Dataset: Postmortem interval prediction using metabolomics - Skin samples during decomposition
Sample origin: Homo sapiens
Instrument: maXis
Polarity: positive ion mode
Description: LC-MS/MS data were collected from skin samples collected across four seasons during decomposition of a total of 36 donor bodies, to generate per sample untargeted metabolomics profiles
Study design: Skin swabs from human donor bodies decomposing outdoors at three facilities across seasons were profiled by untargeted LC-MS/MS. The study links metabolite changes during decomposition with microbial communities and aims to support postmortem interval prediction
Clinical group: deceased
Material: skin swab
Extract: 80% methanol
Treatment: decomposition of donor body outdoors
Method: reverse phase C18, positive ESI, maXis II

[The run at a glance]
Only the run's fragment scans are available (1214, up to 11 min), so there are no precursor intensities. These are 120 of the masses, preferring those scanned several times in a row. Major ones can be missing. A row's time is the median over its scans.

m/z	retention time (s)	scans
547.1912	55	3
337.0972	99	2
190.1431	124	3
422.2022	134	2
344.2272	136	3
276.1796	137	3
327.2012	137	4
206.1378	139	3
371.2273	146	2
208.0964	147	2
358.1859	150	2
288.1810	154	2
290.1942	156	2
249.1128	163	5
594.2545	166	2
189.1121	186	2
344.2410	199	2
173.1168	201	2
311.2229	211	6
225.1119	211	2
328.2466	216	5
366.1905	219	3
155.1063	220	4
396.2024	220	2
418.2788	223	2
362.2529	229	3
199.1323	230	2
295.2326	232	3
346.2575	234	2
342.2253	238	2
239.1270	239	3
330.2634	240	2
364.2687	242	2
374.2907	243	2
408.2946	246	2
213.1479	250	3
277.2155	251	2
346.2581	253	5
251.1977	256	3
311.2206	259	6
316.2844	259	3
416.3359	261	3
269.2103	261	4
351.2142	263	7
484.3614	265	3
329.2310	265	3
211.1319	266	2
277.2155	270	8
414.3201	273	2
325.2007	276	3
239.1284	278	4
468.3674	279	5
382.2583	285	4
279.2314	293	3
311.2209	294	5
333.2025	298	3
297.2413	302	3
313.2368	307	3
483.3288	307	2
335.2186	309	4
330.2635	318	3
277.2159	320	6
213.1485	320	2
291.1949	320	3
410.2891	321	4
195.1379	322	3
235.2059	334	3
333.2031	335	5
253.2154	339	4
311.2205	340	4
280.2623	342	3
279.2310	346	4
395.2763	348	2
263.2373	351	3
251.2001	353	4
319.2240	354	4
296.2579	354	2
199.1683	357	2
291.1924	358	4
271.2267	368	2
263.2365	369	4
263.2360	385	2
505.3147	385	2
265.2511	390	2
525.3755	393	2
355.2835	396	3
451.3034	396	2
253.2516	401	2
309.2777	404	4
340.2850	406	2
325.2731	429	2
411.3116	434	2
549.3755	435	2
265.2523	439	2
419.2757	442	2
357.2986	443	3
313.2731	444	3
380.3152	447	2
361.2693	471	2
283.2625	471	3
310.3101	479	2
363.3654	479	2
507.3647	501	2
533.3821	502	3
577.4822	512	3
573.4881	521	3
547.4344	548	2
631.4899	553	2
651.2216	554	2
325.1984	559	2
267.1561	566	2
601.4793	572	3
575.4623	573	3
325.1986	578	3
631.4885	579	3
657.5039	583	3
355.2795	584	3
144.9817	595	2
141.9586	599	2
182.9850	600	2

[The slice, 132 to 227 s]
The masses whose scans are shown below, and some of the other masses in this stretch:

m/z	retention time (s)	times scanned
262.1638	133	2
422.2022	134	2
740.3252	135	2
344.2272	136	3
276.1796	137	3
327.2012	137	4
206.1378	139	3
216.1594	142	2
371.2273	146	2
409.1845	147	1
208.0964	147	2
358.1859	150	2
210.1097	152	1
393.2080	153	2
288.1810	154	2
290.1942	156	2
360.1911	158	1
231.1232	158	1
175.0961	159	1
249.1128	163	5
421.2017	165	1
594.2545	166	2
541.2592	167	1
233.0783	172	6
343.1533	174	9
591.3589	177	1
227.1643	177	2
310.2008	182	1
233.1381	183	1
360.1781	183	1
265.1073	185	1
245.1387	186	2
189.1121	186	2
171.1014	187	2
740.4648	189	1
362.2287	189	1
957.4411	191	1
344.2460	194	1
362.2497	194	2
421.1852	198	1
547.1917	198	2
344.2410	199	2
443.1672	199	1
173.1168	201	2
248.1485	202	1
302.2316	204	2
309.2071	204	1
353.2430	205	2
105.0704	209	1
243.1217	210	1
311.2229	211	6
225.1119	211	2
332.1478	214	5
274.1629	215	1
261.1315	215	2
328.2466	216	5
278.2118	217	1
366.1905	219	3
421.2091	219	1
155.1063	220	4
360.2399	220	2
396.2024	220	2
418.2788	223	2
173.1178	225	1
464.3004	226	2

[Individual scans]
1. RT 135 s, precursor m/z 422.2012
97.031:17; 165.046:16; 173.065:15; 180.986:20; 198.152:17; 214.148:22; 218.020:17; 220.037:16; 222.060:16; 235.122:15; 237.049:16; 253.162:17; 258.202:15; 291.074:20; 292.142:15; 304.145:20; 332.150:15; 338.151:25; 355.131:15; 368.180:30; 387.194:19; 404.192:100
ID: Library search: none. Candidate ion formulas, none certain: C22H27F3N3O2+, score 0.16. Precursor loses H2O to 404.192.

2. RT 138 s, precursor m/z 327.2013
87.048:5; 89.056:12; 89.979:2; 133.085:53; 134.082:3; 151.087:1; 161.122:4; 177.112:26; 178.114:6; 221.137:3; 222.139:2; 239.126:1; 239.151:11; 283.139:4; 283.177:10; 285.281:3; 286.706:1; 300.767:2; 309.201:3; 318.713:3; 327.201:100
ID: heptaethylene glycol, OCCOCCOCCOCCOCCOCCOCCO; C14H30O8, [M+H]+. No standard was run. Estimated probability 0.92.
Chance of each structure for C14H30O8 [M+H]+: heptaethylene glycol, OCCOCCOCCOCCOCCOCCOCCO 0.92; other 0.08
Fragment ions: m/z 133.085 C6H13O3+ (piece *CCOCCOCCO); m/z 177.112 C8H17O4+ (piece *CCOCCOCCOCCO); m/z 221.137 C10H21O5+ (piece *CCOCCOCCOCCOCCO); m/z 239.151 C10H23O6+ (piece *OCCOCCOCCOCCOCCO); m/z 283.139 C11H23O8+ (C3H8 lost); m/z 283.177 C12H27O7+ (C2H4O lost); m/z 327.201 C14H31O8+ (precursor)

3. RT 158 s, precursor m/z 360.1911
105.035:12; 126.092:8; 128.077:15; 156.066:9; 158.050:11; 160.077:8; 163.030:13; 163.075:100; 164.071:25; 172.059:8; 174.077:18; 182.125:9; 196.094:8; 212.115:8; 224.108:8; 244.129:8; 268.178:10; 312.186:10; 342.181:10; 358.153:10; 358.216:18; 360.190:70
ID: Tentative composition C19H26N3O4+. Estimated probability 0.55.
Fragment ions: m/z 126.092 C7H12NO+; m/z 156.066 C7H10NO3+; m/z 160.077 C10H10NO+; m/z 163.075 C10H11O2+ (C9H15N3O2 lost); m/z 164.071 C9H10NO2+ (C10H16N2O2 lost); m/z 172.059 C7H10NO4+ (C12H16N2 lost); m/z 174.077 C7H12NO4+ (C12H14N2 lost); m/z 224.108 C15H14NO+ (C4H12N2O3 lost); m/z 244.129 C10H18N3O4+ (C9H8 lost); m/z 342.181 C19H24N3O3+ (H2O lost); m/z 360.190 C19H26N3O4+ (precursor)

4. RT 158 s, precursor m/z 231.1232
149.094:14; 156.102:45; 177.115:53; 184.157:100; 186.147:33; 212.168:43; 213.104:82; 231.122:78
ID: Tentative composition C11H19O5+. This scan alone may not settle the call. Much of the strong signal is not assigned to this ion.

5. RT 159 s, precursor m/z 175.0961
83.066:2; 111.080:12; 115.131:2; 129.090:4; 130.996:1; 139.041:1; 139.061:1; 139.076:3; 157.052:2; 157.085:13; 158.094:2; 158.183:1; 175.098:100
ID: Likely formula C8H14O4 ([M+H]+, ion C8H15O4+). Estimated probability 0.93.
Chance of each structure for C8H14O4 [M+H]+: Suberic acid, O=C(O)CCCCCCC(=O)O 0.25; other 0.75
Fragment ions: m/z 111.080 C7H11O+ (CH2O2 + H2O lost); m/z 129.090 C7H13O2+ (CH2O2 lost); m/z 139.076 C8H11O2+ (2 H2O lost); m/z 157.085 C8H13O3+ (H2O lost); m/z 175.098 C8H15O4+ (precursor)

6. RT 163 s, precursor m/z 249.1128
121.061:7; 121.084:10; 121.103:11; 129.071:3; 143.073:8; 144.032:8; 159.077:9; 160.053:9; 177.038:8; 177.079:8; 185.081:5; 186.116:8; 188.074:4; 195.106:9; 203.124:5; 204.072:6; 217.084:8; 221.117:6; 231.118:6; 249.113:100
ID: Ion formula C14H17O4+; adduct and structure open. This scan alone may not settle the call.

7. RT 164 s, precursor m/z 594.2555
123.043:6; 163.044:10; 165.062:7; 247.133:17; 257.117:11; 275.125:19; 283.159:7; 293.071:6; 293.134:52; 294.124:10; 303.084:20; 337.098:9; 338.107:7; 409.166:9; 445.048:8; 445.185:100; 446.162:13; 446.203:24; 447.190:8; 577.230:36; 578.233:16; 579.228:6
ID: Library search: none. Formula: undetermined. Precursor loses NH3 to 577.230.

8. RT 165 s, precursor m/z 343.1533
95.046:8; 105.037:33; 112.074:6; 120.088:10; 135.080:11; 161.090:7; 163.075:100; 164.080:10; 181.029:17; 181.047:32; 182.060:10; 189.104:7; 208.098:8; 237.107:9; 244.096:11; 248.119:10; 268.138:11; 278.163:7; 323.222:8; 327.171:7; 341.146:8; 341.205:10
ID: Tentatively Di(propylene glycol) dibenzoate, CC(COCC(C)OC(=O)c1ccccc1)OC(=O)c1ccccc1 (C20H22O5, [M+H]+). Estimated probability 0.52.
Chance of each structure for C20H22O5 [M+H]+: Di(propylene glycol) dibenzoate, CC(COCC(C)OC(=O)c1ccccc1)OC(=O)c1ccccc1 0.52; 2-(2-benzoyloxypropoxy)propyl benzoate, CC(COC(=O)c1ccccc1)OCC(C)OC(=O)c1ccccc1 0.06; 3-(3-benzoyloxypropoxy)propyl benzoate, O=C(OCCCOCCCOC(=O)c1ccccc1)c1ccccc1 0.05; other 0.37
Fragment ions: m/z 135.080 C9H11O+; m/z 163.075 C10H11O2+ (C10H12O3 lost)

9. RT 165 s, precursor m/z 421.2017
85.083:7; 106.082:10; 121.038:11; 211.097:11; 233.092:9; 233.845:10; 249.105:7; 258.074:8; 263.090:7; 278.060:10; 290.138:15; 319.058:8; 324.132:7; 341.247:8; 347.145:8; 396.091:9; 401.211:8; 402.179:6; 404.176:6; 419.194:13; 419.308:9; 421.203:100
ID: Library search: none. Formula: undetermined. Precursor loses NH3 to 404.176, SO3 to 341.247.

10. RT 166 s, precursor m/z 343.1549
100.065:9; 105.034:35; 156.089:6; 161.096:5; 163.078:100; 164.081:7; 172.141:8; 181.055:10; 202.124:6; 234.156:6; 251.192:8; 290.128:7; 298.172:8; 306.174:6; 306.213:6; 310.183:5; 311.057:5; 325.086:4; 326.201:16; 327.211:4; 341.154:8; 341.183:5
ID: Tentative composition C20H23O5+. Much of the strong signal is not assigned to this ion.

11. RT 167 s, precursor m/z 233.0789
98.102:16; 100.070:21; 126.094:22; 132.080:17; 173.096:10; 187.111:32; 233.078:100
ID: Tentative composition C11H14NaO4+. Another ion of the same compound would help confirm this.

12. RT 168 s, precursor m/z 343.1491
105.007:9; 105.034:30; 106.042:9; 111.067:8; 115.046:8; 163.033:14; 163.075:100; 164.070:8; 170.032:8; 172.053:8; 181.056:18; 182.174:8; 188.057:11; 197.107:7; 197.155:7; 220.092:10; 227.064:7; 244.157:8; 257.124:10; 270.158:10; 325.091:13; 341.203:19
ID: Tentatively Di(propylene glycol) dibenzoate, CC(COCC(C)OC(=O)c1ccccc1)OC(=O)c1ccccc1 (C20H22O5, [M+H]+). This scan alone may not settle the call. Estimated probability 0.50.
Chance of each structure for C20H22O5 [M+H]+: Di(propylene glycol) dibenzoate, CC(COCC(C)OC(=O)c1ccccc1)OC(=O)c1ccccc1 0.50; 2-(2-benzoyloxypropoxy)propyl benzoate, CC(COC(=O)c1ccccc1)OCC(C)OC(=O)c1ccccc1 0.04; other 0.46
Fragment ions: m/z 105.034 C7H5O+; m/z 163.075 C10H11O2+ (C10H12O3 lost)

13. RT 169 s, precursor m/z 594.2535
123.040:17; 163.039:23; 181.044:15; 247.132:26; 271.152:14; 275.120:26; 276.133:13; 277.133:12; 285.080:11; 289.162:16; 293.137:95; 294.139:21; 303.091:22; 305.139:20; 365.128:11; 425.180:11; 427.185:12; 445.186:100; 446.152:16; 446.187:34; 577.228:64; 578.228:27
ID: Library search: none. Candidate ion formulas, none certain: C24H40N3O14+, score 0.11; C35H36N3O6+, score 0.09. Precursor loses NH3 to 577.228.

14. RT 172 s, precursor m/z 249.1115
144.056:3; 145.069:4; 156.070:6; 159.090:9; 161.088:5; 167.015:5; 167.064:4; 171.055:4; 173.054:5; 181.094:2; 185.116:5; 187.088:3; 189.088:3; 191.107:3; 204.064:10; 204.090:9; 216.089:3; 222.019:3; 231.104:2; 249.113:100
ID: Tentative composition C14H17O4+. This scan alone may not settle the call.

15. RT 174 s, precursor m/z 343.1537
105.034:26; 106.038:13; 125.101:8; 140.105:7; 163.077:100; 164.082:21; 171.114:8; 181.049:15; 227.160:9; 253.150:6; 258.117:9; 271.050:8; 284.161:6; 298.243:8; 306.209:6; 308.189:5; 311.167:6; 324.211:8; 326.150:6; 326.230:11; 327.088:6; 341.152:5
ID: Ion formula C20H23O5+; adduct and structure open. Much of the strong signal is not assigned to this ion.

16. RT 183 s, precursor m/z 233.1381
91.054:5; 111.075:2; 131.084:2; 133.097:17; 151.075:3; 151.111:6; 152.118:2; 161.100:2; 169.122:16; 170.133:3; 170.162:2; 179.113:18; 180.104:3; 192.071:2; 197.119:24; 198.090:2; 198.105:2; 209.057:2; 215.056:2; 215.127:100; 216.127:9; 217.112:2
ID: Likely formula C11H20O5 ([M+H]+, ion C11H21O5+). Estimated probability 0.95.
Chance of each structure for C11H20O5 [M+H]+: 3-hydroxyundecanedioic acid, O=C(O)CCCCCCCC(O)CC(=O)O 0.19; other 0.81
Fragment ions: m/z 91.054 C7H7+; m/z 151.111 C10H15O+; m/z 169.122 C10H17O2+ (CH2O2 + H2O lost); m/z 197.119 C11H17O3+ (2 H2O lost); m/z 215.127 C11H19O4+ (H2O lost)

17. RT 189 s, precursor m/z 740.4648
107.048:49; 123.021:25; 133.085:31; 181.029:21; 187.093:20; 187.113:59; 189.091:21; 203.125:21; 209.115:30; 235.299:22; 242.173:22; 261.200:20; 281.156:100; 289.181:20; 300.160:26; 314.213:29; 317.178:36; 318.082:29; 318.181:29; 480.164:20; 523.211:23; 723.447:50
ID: Tentative composition C32H70NO17+. This scan alone may not settle the call. Estimated probability 0.72.
Fragment ions: m/z 107.048 C7H7O+; m/z 133.085 C6H13O3+; m/z 187.113 C13H15O+; m/z 189.091 C12H13O2+; m/z 209.115 C12H17O3+; m/z 242.173 C13H24NO3+; m/z 281.156 C19H21O2+; m/z 289.181 C18H25O3+; m/z 300.160 C18H22NO3+; m/z 314.213 C20H28NO2+; m/z 318.082 C12H16NO9+

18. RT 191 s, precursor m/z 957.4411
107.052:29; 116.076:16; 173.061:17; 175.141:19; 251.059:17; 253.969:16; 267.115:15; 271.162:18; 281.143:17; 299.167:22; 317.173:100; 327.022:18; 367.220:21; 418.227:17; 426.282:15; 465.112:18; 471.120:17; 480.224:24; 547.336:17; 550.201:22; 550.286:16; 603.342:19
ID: Ion formula C50H69O18+; adduct and structure open. This scan alone may not settle the call. Estimated probability 0.92.
Chance of each structure for C25H34O9 [2M+H]+: OCC1OC(OC(CCc2ccc(O)cc2)CC(O)CCc2ccc(O)cc2)C(O)C(O)C1O 0.25; other 0.75
Fragment ions: m/z 173.061 C11H9O2+; m/z 267.115 C21H15+; m/z 317.173 C19H25O4+; m/z 327.022 C9H11O13+; m/z 603.342 C30H51O12+

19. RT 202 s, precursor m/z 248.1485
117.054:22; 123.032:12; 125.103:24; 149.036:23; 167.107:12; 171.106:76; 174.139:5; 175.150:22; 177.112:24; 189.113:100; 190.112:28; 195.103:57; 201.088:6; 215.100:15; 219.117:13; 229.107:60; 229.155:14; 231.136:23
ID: Tentative composition C11H22NO5+. This scan alone may not settle the call.

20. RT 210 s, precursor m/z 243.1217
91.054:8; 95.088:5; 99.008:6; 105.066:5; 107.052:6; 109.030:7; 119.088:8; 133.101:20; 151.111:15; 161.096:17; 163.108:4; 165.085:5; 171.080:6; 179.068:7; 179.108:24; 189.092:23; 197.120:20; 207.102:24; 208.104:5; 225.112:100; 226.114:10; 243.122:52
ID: A weak lead: FA 12:3;O3, C12H18O5, [M+H]+. Estimated probability 0.56.
Fragment ions: m/z 91.054 C7H7+ (C5H12O5 lost); m/z 99.008 C4H3O3+ (C8H16O2 lost); m/z 133.101 C10H13+ (C2H6O5 lost); m/z 151.111 C10H15O+ (C2H4O4 lost); m/z 161.096 C11H13O+; m/z 171.080 C12H11O+; m/z 179.068 C10H11O3+; m/z 179.108 C11H15O2+ (CH2O2 + H2O lost); m/z 189.092 C12H13O2+ (3 H2O lost); m/z 207.102 C12H15O3+ (2 H2O lost); m/z 225.112 C12H17O4+ (H2O lost); m/z 243.122 C12H19O5+ (precursor)

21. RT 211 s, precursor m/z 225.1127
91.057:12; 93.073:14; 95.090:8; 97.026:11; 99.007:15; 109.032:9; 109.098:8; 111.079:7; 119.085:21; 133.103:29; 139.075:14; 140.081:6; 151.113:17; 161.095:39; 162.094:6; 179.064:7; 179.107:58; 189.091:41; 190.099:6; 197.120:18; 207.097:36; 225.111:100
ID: Comes out with scan 20, and together they fit one molecule, C12H18O5, as [M+H]+ there and [M+H-H2O]+ here. So this ion is probably C12H17O4+.
Fragment ions: m/z 99.007 C4H3O3+ (C8H14O lost); m/z 111.079 C7H11O+ (C5H6O3 lost); m/z 119.085 C9H11+ (C3H6O4 lost); m/z 133.103 C10H13+ (C2H4O4 lost); m/z 139.075 C8H11O2+ (C4H6O2 lost); m/z 151.113 C10H15O+ (C2H2O3 lost); m/z 161.095 C11H13O+ (CH2O2 + H2O lost); m/z 179.107 C11H15O2+ (CH2O2 lost); m/z 189.091 C12H13O2+ (2 H2O lost); m/z 225.111 C12H17O4+ (precursor)

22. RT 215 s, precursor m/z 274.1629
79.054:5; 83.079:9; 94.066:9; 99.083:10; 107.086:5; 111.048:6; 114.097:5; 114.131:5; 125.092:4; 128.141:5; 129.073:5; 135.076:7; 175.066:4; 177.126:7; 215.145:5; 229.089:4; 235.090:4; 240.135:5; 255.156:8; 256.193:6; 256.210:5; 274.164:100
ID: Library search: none. Formula: undetermined. Small ions: 107.086 C8H11+, 94.066 C6H8N+.

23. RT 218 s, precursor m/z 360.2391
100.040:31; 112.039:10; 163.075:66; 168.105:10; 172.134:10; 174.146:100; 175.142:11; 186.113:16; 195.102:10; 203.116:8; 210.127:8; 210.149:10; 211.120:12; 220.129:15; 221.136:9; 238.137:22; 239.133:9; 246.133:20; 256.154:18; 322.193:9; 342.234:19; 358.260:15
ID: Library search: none. Formula: undetermined. Small ions: 100.040 C4H6NO2+.

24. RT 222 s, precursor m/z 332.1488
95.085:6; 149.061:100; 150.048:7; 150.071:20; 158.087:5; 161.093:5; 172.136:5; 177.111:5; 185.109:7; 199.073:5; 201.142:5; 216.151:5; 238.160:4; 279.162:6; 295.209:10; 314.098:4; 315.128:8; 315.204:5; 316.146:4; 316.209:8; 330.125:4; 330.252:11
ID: Tentative composition C18H22NO5+. Estimated probability 0.56.
Fragment ions: m/z 95.085 C7H11+; m/z 149.061 C9H9O2+ (C9H13NO3 lost)

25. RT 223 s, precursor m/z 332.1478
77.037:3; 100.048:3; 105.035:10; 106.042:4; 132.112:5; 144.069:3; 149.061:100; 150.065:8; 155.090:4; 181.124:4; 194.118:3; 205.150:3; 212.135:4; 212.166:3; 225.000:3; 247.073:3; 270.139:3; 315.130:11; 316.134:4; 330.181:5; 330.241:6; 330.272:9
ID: Tentative composition C18H22NO5+. Estimated probability 0.60.
Fragment ions: m/z 105.035 C7H5O+; m/z 149.061 C9H9O2+ (C9H13NO3 lost)

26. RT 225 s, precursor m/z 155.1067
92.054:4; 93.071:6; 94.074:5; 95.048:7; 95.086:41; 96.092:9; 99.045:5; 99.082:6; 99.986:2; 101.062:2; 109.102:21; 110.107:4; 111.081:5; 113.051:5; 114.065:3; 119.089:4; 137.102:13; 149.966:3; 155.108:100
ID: Likely formula C9H14O2 ([M+H]+, ion C9H15O2+). Estimated probability 0.84.
Fragment ions: m/z 93.071 C7H9+ (C2H6O2 lost); m/z 95.048 C6H7O+ (C3H8O lost); m/z 95.086 C7H11+ (C2H4O2 lost); m/z 99.045 C5H7O2+ (C4H8 lost); m/z 109.102 C8H13+ (CH2O2 lost); m/z 111.081 C7H11O+ (C2H4O lost); m/z 155.108 C9H15O2+ (precursor)

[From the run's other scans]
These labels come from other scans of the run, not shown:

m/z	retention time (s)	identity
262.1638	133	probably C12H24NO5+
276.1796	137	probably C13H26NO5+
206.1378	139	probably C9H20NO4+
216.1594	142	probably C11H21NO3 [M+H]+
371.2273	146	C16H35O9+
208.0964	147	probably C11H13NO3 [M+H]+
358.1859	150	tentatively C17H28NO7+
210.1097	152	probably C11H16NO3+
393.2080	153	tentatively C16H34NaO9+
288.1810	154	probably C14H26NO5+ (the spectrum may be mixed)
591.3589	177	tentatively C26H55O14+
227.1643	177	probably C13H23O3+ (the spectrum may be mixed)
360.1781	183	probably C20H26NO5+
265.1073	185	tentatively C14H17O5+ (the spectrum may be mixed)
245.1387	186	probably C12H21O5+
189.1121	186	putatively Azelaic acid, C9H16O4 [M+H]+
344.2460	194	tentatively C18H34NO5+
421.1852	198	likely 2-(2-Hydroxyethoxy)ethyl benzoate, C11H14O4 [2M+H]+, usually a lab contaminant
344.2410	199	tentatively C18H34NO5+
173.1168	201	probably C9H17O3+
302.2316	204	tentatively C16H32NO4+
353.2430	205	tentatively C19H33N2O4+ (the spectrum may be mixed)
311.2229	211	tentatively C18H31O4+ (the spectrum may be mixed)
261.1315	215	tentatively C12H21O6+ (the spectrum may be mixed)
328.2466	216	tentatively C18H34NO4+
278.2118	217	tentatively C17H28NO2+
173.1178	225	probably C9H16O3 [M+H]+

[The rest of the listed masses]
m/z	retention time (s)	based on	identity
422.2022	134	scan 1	no label
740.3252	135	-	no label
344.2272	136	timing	probably [M+NH4]+ of the molecule that gives 327.2012 (heptaethylene glycol), usually a lab contaminant
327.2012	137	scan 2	heptaethylene glycol, C14H30O8 [M+H]+, usually a lab contaminant
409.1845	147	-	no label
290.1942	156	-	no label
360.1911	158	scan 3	tentatively C19H26N3O4+
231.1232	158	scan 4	tentatively C11H19O5+ (the spectrum may be mixed)
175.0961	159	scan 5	probably C8H14O4 [M+H]+
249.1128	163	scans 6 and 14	probably C14H17O4+
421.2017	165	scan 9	no label
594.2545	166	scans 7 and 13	no label
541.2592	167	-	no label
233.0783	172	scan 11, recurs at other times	tentatively C11H14NaO4+ (perhaps background, or a peak's tail)
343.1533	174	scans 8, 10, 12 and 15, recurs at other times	tentatively Di(propylene glycol) dibenzoate, C20H22O5 [M+H]+, usually a lab contaminant (perhaps background, or a peak's tail)
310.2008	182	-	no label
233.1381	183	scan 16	probably C11H20O5 [M+H]+
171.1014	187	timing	probably [M+H-H2O]+ of the molecule that gives 189.1121 (putatively Azelaic acid)
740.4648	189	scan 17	tentatively C32H70NO17+
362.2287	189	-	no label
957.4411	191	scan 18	probably C50H69O18+
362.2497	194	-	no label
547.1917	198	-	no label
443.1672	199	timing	probably [2M+Na]+ of the molecule that gives 421.1852 (likely 2-(2-Hydroxyethoxy)ethyl benzoate), usually a lab contaminant
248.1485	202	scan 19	tentatively C11H22NO5+
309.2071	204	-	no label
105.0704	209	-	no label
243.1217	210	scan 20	tentatively FA 12:3;O3, C12H18O5 [M+H]+
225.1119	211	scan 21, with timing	probably [M+H-H2O]+ of the molecule that gives 243.1217 (tentatively FA 12:3;O3)
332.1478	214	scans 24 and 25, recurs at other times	tentatively C18H22NO5+ (perhaps background, or a peak's tail)
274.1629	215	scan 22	no label
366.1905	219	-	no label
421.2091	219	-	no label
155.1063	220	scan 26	probably C9H14O2 [M+H]+
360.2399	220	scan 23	no label
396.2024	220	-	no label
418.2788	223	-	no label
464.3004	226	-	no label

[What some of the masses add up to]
- At 137 s, 2 masses probably come from one molecule, heptaethylene glycol (C14H30O8), usually a lab contaminant: 327.2012 [M+H]+ and 344.2272 [M+NH4]+.
- At 186 s, 2 masses probably come from one molecule, putatively Azelaic acid (C9H16O4): 189.1121 [M+H]+ and 171.1014 [M+H-H2O]+.
- At 198 s, 2 masses probably come from one molecule, likely 2-(2-Hydroxyethoxy)ethyl benzoate (C11H14O4), usually a lab contaminant: 421.1852 [2M+H]+ and 443.1672 [2M+Na]+.
- At 210 s, 2 masses probably come from one molecule, tentatively FA 12:3;O3 (C12H18O5): 243.1217 [M+H]+ and 225.1119 [M+H-H2O]+.